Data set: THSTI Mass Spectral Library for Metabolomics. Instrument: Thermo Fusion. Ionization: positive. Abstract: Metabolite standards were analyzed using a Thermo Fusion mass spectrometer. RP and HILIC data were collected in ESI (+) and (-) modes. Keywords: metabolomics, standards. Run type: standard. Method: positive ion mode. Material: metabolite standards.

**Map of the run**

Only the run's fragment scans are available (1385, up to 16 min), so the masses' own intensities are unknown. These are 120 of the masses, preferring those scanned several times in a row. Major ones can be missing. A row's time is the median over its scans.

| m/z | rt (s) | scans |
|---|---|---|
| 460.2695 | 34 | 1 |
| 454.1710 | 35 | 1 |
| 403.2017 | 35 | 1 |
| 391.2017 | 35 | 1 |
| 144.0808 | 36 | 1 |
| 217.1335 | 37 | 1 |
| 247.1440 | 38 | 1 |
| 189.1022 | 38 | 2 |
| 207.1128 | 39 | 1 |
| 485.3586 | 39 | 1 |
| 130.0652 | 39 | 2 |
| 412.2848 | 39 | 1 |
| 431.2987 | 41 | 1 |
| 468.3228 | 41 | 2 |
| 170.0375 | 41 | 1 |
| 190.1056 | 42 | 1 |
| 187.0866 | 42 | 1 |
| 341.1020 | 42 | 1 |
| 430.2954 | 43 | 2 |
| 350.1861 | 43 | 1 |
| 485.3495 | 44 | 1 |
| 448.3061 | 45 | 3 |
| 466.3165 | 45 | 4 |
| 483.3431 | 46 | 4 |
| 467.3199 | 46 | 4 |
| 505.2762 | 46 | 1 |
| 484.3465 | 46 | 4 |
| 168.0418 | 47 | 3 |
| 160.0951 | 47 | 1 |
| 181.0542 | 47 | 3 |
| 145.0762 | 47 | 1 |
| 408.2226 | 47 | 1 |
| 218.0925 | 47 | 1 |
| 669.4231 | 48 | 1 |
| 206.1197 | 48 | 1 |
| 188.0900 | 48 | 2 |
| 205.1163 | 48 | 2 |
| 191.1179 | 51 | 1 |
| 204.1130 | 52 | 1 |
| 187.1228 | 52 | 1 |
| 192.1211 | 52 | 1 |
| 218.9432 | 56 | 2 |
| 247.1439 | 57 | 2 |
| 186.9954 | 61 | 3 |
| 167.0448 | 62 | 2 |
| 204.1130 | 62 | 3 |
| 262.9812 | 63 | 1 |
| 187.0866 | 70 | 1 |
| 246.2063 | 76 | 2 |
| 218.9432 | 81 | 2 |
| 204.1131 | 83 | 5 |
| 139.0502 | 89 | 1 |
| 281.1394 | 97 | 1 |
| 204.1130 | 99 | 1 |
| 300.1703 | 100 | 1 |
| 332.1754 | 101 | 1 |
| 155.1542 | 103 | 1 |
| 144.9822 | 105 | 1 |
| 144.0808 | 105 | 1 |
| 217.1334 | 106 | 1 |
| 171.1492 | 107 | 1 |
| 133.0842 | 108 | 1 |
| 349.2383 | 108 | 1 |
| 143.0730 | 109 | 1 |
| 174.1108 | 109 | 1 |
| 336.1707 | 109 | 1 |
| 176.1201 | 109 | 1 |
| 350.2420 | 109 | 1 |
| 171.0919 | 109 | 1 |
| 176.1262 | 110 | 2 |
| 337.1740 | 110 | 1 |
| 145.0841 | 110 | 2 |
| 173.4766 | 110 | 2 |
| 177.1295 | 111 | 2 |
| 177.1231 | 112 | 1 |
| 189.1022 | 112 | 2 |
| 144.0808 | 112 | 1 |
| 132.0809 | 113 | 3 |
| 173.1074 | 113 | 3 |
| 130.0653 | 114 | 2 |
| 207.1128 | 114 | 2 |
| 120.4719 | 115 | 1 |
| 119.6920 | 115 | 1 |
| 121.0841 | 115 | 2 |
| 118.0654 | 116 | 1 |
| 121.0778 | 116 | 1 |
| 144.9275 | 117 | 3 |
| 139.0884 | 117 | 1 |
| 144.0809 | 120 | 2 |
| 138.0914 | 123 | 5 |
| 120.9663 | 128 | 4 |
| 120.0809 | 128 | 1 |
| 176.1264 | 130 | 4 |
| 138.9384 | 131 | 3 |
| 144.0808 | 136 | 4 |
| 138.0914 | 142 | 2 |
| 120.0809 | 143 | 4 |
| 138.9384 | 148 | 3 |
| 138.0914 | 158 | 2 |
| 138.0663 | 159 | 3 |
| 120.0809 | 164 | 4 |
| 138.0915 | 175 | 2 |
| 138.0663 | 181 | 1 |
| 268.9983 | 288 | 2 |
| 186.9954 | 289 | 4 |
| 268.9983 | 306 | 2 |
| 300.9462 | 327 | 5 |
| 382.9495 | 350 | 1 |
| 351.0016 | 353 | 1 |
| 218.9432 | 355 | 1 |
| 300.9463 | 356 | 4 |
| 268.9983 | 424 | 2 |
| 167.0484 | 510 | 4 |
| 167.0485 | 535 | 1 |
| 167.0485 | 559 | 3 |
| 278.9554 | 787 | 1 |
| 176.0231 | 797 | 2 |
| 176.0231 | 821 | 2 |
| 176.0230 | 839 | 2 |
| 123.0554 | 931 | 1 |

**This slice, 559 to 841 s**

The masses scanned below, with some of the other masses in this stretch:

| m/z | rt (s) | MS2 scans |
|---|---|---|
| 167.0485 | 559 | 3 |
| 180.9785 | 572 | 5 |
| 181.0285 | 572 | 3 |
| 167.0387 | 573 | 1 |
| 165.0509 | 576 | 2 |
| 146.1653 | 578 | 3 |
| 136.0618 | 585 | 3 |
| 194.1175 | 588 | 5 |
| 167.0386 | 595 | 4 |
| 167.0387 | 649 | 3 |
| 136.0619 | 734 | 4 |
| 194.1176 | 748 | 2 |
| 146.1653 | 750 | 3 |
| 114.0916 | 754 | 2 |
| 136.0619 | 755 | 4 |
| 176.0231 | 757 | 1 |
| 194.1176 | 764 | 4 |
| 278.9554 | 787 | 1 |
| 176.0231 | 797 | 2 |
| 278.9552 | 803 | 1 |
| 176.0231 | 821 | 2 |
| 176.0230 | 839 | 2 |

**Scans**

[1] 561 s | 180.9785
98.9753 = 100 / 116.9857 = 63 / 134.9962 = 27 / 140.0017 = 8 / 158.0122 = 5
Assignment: Reads as inorganic or metal-containing ion.

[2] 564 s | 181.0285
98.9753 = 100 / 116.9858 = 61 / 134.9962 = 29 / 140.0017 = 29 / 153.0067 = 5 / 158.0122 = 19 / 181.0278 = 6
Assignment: Probably not a sample metabolite as such: calcium adduct ion, CaC6H9N2O2+.

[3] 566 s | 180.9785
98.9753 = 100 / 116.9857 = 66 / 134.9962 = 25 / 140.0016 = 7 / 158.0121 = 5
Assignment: Reads as inorganic or metal-containing ion.

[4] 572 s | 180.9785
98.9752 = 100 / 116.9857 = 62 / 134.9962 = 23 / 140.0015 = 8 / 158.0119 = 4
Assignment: Reads as inorganic or metal-containing ion.

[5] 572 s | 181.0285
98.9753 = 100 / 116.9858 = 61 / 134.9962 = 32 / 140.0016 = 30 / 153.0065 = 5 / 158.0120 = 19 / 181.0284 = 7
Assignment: Probably not a sample metabolite as such: calcium adduct ion, CaC6H9N2O2+.

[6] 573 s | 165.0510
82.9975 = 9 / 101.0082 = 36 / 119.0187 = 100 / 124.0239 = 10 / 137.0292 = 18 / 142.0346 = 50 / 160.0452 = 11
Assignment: Probably not a sample metabolite as such: magnesium adduct ion, MgC6H9N2O2+.

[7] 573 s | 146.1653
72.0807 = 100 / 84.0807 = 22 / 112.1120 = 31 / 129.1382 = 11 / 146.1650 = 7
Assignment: [M+H]+ of spermidine (C7H19N3); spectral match. NCCCCNCCCN.
Assigned peaks: 72.0807: C4H10N+ (loss of C3H10N2) | 129.1382: C7H17N2+ (loss of NH3) | 146.1650: precursor

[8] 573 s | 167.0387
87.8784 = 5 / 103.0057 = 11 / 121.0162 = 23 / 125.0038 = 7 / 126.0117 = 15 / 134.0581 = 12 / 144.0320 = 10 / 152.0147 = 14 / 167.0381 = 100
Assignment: Ion formula C6H7N4S+; adduct and structure open.

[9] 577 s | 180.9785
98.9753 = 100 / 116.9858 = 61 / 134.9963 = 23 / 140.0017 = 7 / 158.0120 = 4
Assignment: Reads as inorganic or metal-containing ion.

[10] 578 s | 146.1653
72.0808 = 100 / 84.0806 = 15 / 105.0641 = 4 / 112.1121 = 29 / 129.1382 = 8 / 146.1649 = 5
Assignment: Best structure, with high confidence: spermidine, NCCCCNCCCN (C7H19N3, [M+H]+).
Ranked candidates for C7H19N3 [M+H]+: spermidine, NCCCCNCCCN, p=0.96 | other, p=0.04
Assigned peaks: 72.0808: C4H10N+ (loss of C3H10N2) | 129.1382: C7H17N2+ (loss of NH3) | 146.1649: precursor

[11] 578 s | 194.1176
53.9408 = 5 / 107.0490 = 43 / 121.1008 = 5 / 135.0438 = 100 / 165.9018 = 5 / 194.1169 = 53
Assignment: Ion formula C11H16NO2+; adduct and structure open.
Assigned peaks: 107.0490: C7H7O+ (loss of C4H9NO) | 121.1008: C9H13+ (loss of C2H3NO2) | 135.0438: C8H7O2+ (loss of C3H9N) | 194.1169: precursor

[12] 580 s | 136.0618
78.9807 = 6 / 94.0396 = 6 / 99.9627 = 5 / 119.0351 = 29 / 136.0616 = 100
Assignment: Ion formula C5H6N5+; adduct and structure open.
Assigned peaks: 94.0396: C4H4N3+ (loss of CH2N2) | 119.0351: C5H3N4+ (loss of NH3) | 136.0616: precursor

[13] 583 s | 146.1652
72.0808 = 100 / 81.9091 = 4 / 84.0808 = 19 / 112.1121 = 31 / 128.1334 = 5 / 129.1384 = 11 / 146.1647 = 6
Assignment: Best structure, with high confidence: spermidine, NCCCCNCCCN (C7H19N3, [M+H]+).
Ranked candidates for C7H19N3 [M+H]+: spermidine, NCCCCNCCCN, p=0.95 | other, p=0.05
Assigned peaks: 72.0808: C4H10N+ (loss of C3H10N2) | 129.1384: C7H17N2+ (loss of NH3) | 146.1647: precursor

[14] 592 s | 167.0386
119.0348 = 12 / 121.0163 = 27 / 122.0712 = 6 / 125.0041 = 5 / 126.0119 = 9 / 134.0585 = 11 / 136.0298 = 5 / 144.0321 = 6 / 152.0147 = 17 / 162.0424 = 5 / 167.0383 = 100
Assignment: Ion formula C6H7N4S+; adduct and structure open.
Assigned peaks: 119.0348: C5H3N4+ (loss of CH4S) | 125.0041: C4H3N3S+• | 126.0119: C4H4N3S+ (loss of C2H3N) | 134.0585: C6H6N4+• | 152.0147: C5H4N4S+• | 167.0383: precursor

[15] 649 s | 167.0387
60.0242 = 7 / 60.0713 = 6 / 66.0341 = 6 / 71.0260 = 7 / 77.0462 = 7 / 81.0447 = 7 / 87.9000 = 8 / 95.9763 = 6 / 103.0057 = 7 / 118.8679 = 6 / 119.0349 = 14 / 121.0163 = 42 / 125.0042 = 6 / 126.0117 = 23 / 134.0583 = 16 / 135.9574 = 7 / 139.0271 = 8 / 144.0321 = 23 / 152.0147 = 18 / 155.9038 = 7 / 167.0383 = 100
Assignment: Ion formula C6H7N4S+; adduct and structure open.

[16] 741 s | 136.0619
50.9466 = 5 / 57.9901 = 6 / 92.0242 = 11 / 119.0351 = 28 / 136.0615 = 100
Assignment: Ion formula C5H6N5+; adduct and structure open. Class: Imidazopyrimidines.
Assigned peaks: 92.0242: C4H2N3+ (loss of CH4N2) | 119.0351: C5H3N4+ (loss of NH3) | 136.0615: precursor

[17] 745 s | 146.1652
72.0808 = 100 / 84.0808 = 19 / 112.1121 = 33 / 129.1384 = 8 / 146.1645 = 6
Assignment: Best structure, with high confidence: spermidine, NCCCCNCCCN (C7H19N3, [M+H]+).
Ranked candidates for C7H19N3 [M+H]+: spermidine, NCCCCNCCCN, p=0.96 | other, p=0.04
Assigned peaks: 72.0808: C4H10N+ (loss of C3H10N2) | 129.1384: C7H17N2+ (loss of NH3) | 146.1645: precursor

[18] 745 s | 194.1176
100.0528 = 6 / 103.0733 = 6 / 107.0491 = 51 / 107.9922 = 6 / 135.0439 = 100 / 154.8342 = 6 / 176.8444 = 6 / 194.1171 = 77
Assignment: Ion formula C11H16NO2+; adduct and structure open.
Assigned peaks: 107.0491: C7H7O+ (loss of C4H9NO) | 135.0439: C8H7O2+ (loss of C3H9N) | 194.1171: precursor

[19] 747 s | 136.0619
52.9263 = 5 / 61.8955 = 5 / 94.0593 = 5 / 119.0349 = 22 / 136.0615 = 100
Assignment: Ion formula C5H6N5+; adduct and structure open.
Assigned peaks: 119.0349: C5H3N4+ (loss of NH3) | 136.0615: precursor

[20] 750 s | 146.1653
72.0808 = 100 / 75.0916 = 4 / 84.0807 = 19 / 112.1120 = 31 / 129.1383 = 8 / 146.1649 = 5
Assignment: C7H19N3, seen as [M+H]+. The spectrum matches spermidine, C(CCN)NCCCCN (MSI level 2).
Assigned peaks: 72.0808: C4H10N+ (loss of C3H10N2) | 75.0916: C3H11N2+ (loss of C4H9N) | 129.1383: C7H17N2+ (loss of NH3) | 146.1649: precursor

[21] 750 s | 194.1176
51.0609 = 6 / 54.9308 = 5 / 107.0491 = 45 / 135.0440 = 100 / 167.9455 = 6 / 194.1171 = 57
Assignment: Ion formula C11H16NO2+; adduct and structure open.
Assigned peaks: 107.0491: C7H7O+ (loss of C4H9NO) | 135.0440: C8H7O2+ (loss of C3H9N) | 194.1171: precursor

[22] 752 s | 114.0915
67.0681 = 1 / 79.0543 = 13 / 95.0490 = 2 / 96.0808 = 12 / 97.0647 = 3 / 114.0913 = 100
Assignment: Ion formula C6H12NO+; adduct and structure open.
Assigned peaks: 79.0543: C6H7+ (loss of H2O + NH3) | 96.0808: C6H10N+ (loss of H2O) | 97.0647: C6H9O+ (loss of NH3) | 114.0913: precursor

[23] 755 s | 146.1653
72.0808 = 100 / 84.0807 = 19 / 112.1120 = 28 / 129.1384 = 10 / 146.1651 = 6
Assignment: Best structure, with high confidence: spermidine, NCCCCNCCCN (C7H19N3, [M+H]+).
Ranked candidates for C7H19N3 [M+H]+: spermidine, NCCCCNCCCN, p=0.95 | other, p=0.05
Assigned peaks: 72.0808: C4H10N+ (loss of C3H10N2) | 129.1384: C7H17N2+ (loss of NH3) | 146.1651: precursor

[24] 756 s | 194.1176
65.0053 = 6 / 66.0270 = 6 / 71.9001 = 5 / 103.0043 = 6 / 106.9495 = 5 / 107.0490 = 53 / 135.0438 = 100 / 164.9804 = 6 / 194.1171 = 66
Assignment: Ion formula C11H16NO2+; adduct and structure open.
Assigned peaks: 107.0490: C7H7O+ (loss of C4H9NO) | 135.0438: C8H7O2+ (loss of C3H9N) | 194.1171: precursor

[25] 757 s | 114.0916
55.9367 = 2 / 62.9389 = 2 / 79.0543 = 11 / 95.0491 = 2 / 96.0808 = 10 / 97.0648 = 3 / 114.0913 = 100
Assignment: Ion formula C6H12NO+; adduct and structure open.
Assigned peaks: 79.0543: C6H7+ (loss of H2O + NH3) | 96.0808: C6H10N+ (loss of H2O) | 97.0648: C6H9O+ (loss of NH3) | 114.0913: precursor

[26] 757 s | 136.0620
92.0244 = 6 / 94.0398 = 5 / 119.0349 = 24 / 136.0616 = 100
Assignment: Ion formula C5H6N5+; adduct and structure open.
Assigned peaks: 92.0244: C4H2N3+ (loss of CH4N2) | 94.0398: C4H4N3+ (loss of CH2N2) | 119.0349: C5H3N4+ (loss of NH3) | 136.0616: precursor

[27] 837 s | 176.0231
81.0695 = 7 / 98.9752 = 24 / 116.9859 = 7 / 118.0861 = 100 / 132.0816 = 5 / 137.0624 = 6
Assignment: No confident formula. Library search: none.

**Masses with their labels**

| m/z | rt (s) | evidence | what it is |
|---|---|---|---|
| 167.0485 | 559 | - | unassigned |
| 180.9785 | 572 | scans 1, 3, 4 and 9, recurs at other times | probably an inorganic or metal-containing ion (perhaps background, or a peak's tail) |
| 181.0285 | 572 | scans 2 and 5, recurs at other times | probably a calcium adduct ion (perhaps background, or a peak's tail) |
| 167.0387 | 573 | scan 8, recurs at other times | probably C6H7N4S+ (perhaps background, or a peak's tail) |
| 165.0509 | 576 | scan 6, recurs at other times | probably a magnesium adduct ion (perhaps background, or a peak's tail) |
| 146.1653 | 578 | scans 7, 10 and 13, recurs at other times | putatively spermidine, C7H19N3 [M+H]+ (perhaps background, or a peak's tail) |
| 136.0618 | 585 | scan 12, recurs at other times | C5H6N5+ (perhaps background, or a peak's tail) |
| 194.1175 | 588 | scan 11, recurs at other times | C11H16NO2+ (perhaps background, or a peak's tail) |
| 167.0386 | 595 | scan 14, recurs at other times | C6H7N4S+ (perhaps background, or a peak's tail) |
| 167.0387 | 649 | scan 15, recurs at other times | probably C6H7N4S+ (perhaps background, or a peak's tail) |
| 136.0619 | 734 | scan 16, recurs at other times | C5H6N5+ (perhaps background, or a peak's tail) |
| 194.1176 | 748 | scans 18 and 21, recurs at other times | C11H16NO2+ (perhaps background, or a peak's tail) |
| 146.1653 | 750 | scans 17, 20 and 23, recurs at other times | spermidine, C7H19N3 [M+H]+ (perhaps background, or a peak's tail) |
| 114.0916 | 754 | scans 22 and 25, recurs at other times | C6H12NO+ (perhaps background, or a peak's tail) |
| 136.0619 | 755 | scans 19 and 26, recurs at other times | C5H6N5+ (perhaps background, or a peak's tail) |
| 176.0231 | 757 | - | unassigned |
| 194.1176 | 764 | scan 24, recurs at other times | C11H16NO2+ (perhaps background, or a peak's tail) |
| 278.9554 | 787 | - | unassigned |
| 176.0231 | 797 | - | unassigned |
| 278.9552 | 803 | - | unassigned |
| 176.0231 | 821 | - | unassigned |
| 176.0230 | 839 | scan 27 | unassigned |